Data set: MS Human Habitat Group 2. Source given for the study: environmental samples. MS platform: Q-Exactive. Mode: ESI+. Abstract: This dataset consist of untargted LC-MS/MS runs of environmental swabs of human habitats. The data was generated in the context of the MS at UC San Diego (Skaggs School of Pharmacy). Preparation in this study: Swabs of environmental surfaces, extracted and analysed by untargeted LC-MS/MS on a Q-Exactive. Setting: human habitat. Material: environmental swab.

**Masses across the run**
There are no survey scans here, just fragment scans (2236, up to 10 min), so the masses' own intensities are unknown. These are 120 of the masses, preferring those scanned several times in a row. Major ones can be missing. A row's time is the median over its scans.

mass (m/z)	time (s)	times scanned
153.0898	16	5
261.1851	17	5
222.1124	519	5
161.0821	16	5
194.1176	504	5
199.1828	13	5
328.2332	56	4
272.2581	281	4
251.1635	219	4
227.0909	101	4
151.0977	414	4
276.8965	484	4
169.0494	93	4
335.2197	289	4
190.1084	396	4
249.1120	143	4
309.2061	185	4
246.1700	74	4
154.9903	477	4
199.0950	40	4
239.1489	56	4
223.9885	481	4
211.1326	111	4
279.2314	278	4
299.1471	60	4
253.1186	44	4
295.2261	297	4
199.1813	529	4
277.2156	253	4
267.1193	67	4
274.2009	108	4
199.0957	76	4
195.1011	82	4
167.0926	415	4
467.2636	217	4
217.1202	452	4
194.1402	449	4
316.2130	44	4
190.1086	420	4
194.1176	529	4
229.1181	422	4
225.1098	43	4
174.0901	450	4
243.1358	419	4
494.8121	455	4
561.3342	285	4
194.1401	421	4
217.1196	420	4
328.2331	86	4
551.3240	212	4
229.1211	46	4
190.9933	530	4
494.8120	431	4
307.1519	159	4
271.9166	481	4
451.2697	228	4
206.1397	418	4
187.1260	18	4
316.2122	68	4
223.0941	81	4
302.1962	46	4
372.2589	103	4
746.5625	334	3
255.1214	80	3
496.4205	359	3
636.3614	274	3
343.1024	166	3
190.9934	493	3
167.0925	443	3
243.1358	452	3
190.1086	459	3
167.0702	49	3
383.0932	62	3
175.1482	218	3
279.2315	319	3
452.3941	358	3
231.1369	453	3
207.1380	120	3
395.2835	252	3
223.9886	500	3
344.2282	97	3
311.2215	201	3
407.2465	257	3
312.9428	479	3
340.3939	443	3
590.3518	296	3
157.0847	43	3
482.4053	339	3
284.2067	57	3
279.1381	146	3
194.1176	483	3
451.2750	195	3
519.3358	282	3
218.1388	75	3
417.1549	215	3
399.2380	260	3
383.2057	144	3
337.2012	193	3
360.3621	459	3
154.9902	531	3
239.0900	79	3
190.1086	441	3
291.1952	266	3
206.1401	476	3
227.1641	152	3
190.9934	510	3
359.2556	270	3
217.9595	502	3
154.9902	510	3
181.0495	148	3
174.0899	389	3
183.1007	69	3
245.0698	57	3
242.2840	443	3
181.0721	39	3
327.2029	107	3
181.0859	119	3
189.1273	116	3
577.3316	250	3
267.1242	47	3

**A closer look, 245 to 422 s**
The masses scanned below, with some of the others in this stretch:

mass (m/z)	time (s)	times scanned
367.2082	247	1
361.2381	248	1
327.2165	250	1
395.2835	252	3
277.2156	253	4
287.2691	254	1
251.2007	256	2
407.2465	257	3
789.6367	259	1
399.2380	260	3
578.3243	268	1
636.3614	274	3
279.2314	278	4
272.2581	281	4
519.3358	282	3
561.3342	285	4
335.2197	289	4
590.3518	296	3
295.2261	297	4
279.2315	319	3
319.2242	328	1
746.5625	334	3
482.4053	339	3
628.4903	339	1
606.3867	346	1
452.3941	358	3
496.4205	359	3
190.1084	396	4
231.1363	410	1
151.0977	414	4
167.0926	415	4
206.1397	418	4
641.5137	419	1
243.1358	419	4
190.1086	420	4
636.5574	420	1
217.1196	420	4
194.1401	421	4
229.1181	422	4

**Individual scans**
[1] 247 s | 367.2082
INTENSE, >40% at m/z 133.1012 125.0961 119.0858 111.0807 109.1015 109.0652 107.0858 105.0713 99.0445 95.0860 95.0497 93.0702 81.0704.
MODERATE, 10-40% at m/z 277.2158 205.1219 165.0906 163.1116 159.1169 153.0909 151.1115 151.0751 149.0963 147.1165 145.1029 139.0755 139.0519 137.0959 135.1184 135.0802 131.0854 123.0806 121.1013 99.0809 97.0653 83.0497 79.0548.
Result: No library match. No confident formula. By mass alone: 159.1169 C12H15+, 149.0963 C10H13O+, 147.1165 C11H15+, 133.1012 C10H13+, 131.0854 C10H11+, 119.0858 C9H11+, 111.0807 C7H11O+, 109.1015 C8H13+, 109.0652 C7H9O+, 107.0858 C8H11+, 99.0809 C6H11O+, 99.0445 C5H7O2+, 97.0653 C6H9O+, 95.0860 C7H11+, 95.0497 C6H7O+, 93.0702 C7H9+, 83.0497 C5H7O+, 81.0704 C6H9+, 79.0548 C6H7+.

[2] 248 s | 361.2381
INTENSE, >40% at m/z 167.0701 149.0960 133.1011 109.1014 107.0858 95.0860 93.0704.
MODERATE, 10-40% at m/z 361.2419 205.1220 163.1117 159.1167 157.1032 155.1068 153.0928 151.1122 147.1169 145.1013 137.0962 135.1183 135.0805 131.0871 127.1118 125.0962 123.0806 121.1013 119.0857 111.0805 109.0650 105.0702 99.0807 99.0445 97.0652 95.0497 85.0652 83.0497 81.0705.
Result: Composition C22H33O4+; not identified further. Estimated probability 0.99.
Assigned peaks:
m/z 81.0705 C6H9+
m/z 83.0497 C5H7O+
m/z 85.0652 C5H9O+
m/z 93.0704 C7H9+
m/z 95.0497 C6H7O+
m/z 95.0860 C7H11+
m/z 97.0652 C6H9O+
m/z 99.0445 C5H7O2+
m/z 99.0807 C6H11O+
m/z 105.0702 C8H9+
m/z 107.0858 C8H11+
m/z 109.0650 C7H9O+
m/z 109.1014 C8H13+
m/z 111.0805 C7H11O+
m/z 119.0857 C9H11+
m/z 127.1118 C8H15O+
m/z 133.1011 C10H13+
m/z 137.0962 C9H13O+
m/z 145.1013 C11H13+
m/z 147.1169 C11H15+
m/z 149.0960 C10H13O+
m/z 151.1122 C10H15O+
m/z 155.1068 C9H15O2+
m/z 159.1167 C12H15+
m/z 163.1117 C11H15O+
m/z 167.0701 C9H11O3+
m/z 205.1220 C13H17O2+
m/z 361.2419 precursor

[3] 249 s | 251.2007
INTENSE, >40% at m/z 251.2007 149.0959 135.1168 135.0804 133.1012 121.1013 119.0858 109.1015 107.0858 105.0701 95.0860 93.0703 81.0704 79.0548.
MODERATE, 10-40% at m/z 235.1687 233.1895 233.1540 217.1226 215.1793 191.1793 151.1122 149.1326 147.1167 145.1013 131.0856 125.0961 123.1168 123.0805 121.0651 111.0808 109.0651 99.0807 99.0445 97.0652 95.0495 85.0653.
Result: Composition C16H27O2+; not identified further. Estimated probability 1.00.
Assigned peaks:
m/z 79.0548 C6H7+
m/z 81.0704 C6H9+
m/z 85.0653 C5H9O+
m/z 93.0703 C7H9+
m/z 95.0495 C6H7O+
m/z 95.0860 C7H11+
m/z 97.0652 C6H9O+
m/z 99.0445 C5H7O2+
m/z 99.0807 C6H11O+
m/z 105.0701 C8H9+
m/z 107.0858 C8H11+
m/z 109.0651 C7H9O+
m/z 109.1015 C8H13+
m/z 111.0808 C7H11O+
m/z 119.0858 C9H11+
m/z 121.0651 C8H9O+
m/z 123.1168 C9H15+
m/z 131.0856 C10H11+
m/z 133.1012 C10H13+
m/z 135.1168 C10H15+
m/z 147.1167 C11H15+
m/z 149.0959 C10H13O+
m/z 149.1326 C11H17+
m/z 151.1122 C10H15O+
m/z 191.1793 C14H23+ loss of C2H4O2
m/z 215.1793 C16H23+ loss of 2 H2O
m/z 233.1895 C16H25O+ loss of H2O
m/z 235.1687 C15H23O2+ loss of CH4
m/z 251.2007 precursor

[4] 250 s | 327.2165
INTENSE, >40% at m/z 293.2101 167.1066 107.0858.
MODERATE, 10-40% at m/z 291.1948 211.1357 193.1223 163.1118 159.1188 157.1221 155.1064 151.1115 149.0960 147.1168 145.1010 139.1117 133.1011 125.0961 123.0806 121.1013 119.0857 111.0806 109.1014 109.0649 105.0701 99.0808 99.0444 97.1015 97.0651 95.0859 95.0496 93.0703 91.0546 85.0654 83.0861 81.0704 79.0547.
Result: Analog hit: FA 18:3;O2 | [M+H-H2O]+ | delta +34.0055 | +H2O2. That gives C18H31O5+. The link is tentative.
Assigned peaks:
m/z 79.0547 C6H7+
m/z 81.0704 C6H9+
m/z 83.0861 C6H11+
m/z 85.0654 C5H9O+
m/z 91.0546 C7H7+
m/z 93.0703 C7H9+
m/z 95.0496 C6H7O+
m/z 95.0859 C7H11+
m/z 97.0651 C6H9O+
m/z 97.1015 C7H13+
m/z 105.0701 C8H9+
m/z 107.0858 C8H11+
m/z 109.0649 C7H9O+
m/z 109.1014 C8H13+
m/z 111.0806 C7H11O+
m/z 119.0857 C9H11+
m/z 133.1011 C10H13+
m/z 145.1010 C11H13+
m/z 147.1168 C11H15+
m/z 149.0960 C10H13O+
m/z 151.1115 C10H15O+
m/z 155.1064 C9H15O2+
m/z 157.1221 C9H17O2+
m/z 163.1118 C11H15O+
m/z 167.1066 C10H15O2+
m/z 193.1223 C12H17O2+

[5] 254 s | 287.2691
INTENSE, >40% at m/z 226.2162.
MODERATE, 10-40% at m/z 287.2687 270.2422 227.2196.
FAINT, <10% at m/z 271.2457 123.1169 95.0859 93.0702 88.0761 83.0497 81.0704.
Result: C16H35N2O2+; most likely C16H34N2O2 as [M+H]+. No structure assigned. Estimated probability 0.99.
Assigned peaks:
m/z 123.1169 C9H15+
m/z 226.2162 C14H28NO+ loss of C2H7NO
m/z 270.2422 C16H32NO2+ loss of NH3
m/z 287.2687 precursor
Possible structures for C16H34N2O2 [M+H]+ (probability):
0.24 N-[2-(2-hydroxyethylamino)ethyl]dodecanamide, CCCCCCCCCCCC(=O)NCCNCCO
0.76 something else

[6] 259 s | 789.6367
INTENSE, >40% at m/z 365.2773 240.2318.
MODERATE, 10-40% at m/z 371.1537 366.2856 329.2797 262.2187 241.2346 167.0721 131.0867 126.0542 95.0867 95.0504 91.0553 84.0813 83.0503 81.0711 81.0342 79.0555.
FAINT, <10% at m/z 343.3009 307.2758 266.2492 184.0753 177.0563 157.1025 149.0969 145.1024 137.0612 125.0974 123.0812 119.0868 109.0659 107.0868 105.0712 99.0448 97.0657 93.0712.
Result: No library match. No confident formula. By mass alone: 149.0969 C10H13O+, 99.0448 C5H7O2+, 84.0813 C5H10N+, 81.0342 C5H5O+. Possible markers: 84.0813 (lysine or pipecolate immonium).

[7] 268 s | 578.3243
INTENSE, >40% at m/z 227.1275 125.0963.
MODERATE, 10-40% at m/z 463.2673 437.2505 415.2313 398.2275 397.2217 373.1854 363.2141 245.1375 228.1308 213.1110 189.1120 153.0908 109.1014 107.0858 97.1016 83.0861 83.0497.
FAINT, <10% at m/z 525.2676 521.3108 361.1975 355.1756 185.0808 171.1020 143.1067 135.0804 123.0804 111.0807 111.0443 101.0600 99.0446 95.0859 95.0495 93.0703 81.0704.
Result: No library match. No confident formula. By mass alone: 171.1020 C9H15O3+, 143.1067 C8H15O2+, 111.0807 C7H11O+, 111.0443 C6H7O2+, 109.1014 C8H13+, 107.0858 C8H11+, 101.0600 C5H9O2+, 99.0446 C5H7O2+, 97.1016 C7H13+, 95.0859 C7H11+, 95.0495 C6H7O+, 93.0703 C7H9+, 83.0861 C6H11+, 83.0497 C5H7O+, 81.0704 C6H9+.

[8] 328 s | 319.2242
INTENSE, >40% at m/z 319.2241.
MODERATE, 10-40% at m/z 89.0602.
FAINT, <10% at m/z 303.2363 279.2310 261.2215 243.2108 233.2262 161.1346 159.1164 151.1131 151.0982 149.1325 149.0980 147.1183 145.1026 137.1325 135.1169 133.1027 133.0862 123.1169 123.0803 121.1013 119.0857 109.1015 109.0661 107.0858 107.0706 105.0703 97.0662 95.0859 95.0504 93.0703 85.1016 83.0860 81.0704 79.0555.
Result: Tentative composition C18H32NaO3+. Estimated probability 0.78.
Assigned peaks:
m/z 81.0704 C6H9+
m/z 83.0860 C6H11+
m/z 85.1016 C6H13+
m/z 93.0703 C7H9+
m/z 95.0859 C7H11+
m/z 105.0703 C8H9+
m/z 107.0706 C4H11O3+
m/z 107.0858 C8H11+
m/z 109.1015 C8H13+
m/z 119.0857 C9H11+
m/z 123.1169 C9H15+
m/z 135.1169 C10H15+
m/z 137.1325 C10H17+
m/z 149.1325 C11H17+
m/z 159.1164 C12H15+
m/z 233.2262 C17H29+ loss of CH3NaO3
m/z 243.2108 C18H27+
m/z 261.2215 C18H29O+
m/z 319.2241 precursor

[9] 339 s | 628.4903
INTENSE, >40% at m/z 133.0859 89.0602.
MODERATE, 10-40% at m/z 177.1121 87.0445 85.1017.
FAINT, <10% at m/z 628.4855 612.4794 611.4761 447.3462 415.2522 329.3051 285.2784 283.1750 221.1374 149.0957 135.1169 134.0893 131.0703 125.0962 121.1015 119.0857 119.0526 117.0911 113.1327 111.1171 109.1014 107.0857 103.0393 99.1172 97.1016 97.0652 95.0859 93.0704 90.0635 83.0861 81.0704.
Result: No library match. No confident formula. By mass alone: 133.0859 C6H13O3+, 117.0911 C6H13O2+, 109.1014 C8H13+, 97.1016 C7H13+, 95.0859 C7H11+, 89.0602 C4H9O2+, 87.0445 C4H7O2+, 85.1017 C6H13+, 83.0861 C6H11+, 81.0704 C6H9+. Possible markers: 133.0859 (polyethylene glycol unit), 89.0602 (polyethylene glycol unit).

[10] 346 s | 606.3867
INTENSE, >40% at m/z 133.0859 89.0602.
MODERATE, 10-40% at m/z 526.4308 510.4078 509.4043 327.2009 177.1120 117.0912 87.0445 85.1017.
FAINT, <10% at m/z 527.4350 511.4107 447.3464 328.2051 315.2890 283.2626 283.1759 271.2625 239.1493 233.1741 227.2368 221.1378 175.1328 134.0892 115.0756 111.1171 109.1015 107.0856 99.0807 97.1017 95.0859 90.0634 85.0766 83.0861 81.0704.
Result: C27H60NO11S+; most likely C27H56O11S as [M+NH4]+. No structure assigned. Estimated probability 0.89. Class: Organic sulfuric acids and derivatives.
Assigned peaks:
m/z 85.1017 C6H13+
m/z 87.0445 C4H7O2+
m/z 89.0602 C4H9O2+
m/z 97.1017 C7H13+
m/z 115.0756 C6H11O2+
m/z 117.0912 C6H13O2+
m/z 133.0859 C6H13O3+
m/z 175.1328 C9H19O3+
m/z 177.1120 C8H17O4+
m/z 221.1378 C10H21O5+
m/z 271.2625 C17H35O2+
m/z 283.2626 C18H35O2+
m/z 315.2890 C19H39O3+
m/z 327.2009 C14H31O8+
m/z 509.4043 C27H57O8+ loss of H3NO3S
Possible structures for C27H56O11S [M+NH4]+ (probability):
0.47 CCCCCCCCCCCCCOCCOCCOCCOCCOCCOCCOCCOS(=O)(=O)O
0.53 something else

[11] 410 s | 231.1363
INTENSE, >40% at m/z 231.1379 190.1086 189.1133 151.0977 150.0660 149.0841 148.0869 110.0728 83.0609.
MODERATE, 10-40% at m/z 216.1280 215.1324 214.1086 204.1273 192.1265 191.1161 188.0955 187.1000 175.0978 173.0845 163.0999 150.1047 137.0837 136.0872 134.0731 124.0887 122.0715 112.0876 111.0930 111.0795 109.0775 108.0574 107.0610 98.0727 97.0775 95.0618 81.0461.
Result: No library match. No confident formula. By mass alone: 148.0869 C8H10N3+, 136.0872 C7H10N3+, 122.0715 C6H8N3+, 83.0609 C4H7N2+.

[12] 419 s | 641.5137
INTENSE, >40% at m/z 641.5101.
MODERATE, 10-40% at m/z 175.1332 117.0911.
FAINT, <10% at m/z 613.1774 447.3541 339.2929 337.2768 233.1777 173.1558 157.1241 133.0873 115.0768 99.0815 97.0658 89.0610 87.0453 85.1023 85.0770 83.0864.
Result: Composition C39H70NaO5+; not identified further. Another ion of the same compound would help confirm this.

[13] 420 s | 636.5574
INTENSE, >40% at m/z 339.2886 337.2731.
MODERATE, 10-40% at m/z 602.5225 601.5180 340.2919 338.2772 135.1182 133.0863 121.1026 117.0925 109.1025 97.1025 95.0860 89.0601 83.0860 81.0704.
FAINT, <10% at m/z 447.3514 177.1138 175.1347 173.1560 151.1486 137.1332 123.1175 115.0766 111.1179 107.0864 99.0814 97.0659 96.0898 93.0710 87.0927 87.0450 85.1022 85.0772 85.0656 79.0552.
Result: Fragments are those of a diacylglycerol. Mass fits DG 18:1_18:2, C39H70O5, as [M+NH4]+. Chain lengths come from the fragments; sn-positions and double-bond positions are open.
Assigned peaks:
m/z 81.0704 C6H9+
m/z 83.0860 C6H11+
m/z 85.0656 C5H9O+
m/z 85.1022 C6H13+
m/z 87.0450 C4H7O2+
m/z 95.0860 C7H11+
m/z 107.0864 C8H11+
m/z 111.1179 C8H15+
m/z 123.1175 C9H15+
m/z 137.1332 C10H17+
m/z 337.2731 C21H37O3+
m/z 339.2886 C21H39O3+
m/z 601.5180 C39H69O4+ loss of H2O + NH3

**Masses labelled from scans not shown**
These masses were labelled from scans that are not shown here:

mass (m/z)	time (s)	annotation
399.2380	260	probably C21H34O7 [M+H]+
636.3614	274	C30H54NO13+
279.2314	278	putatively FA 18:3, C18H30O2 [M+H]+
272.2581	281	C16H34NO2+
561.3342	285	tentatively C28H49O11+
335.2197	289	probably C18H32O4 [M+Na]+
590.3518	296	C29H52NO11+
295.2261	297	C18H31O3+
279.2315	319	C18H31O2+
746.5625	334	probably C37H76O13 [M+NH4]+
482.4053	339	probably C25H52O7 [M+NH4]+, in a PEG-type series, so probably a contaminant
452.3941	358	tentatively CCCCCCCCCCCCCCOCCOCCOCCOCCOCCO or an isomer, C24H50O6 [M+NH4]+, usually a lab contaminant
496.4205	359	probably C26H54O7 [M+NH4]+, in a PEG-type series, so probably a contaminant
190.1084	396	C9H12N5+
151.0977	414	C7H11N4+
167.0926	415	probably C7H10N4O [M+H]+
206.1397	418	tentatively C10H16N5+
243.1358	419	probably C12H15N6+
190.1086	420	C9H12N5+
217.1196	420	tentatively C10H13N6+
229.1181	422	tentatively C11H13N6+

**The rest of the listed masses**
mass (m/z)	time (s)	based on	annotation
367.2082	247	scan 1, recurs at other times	unknown (perhaps background, or a peak's tail)
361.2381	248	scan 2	C22H33O4+
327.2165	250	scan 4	C18H31O5+
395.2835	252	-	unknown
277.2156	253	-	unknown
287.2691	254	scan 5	probably C16H34N2O2 [M+H]+
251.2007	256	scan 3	C16H27O2+
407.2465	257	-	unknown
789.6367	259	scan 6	unknown
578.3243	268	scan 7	unknown
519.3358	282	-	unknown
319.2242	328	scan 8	tentatively C18H32NaO3+
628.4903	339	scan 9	unknown
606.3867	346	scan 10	probably C27H56O11S [M+NH4]+
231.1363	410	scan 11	unknown
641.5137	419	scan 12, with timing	probably [M+Na]+ of the molecule that gives 636.5574 (DG 18:1_18:2)
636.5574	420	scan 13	DG 18:1_18:2, C39H70O5 [M+NH4]+
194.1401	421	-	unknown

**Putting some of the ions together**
- At 420 s, 2 masses probably come from one molecule, DG 18:1_18:2 (C39H70O5): 636.5574 [M+NH4]+ and 641.5137 [M+Na]+.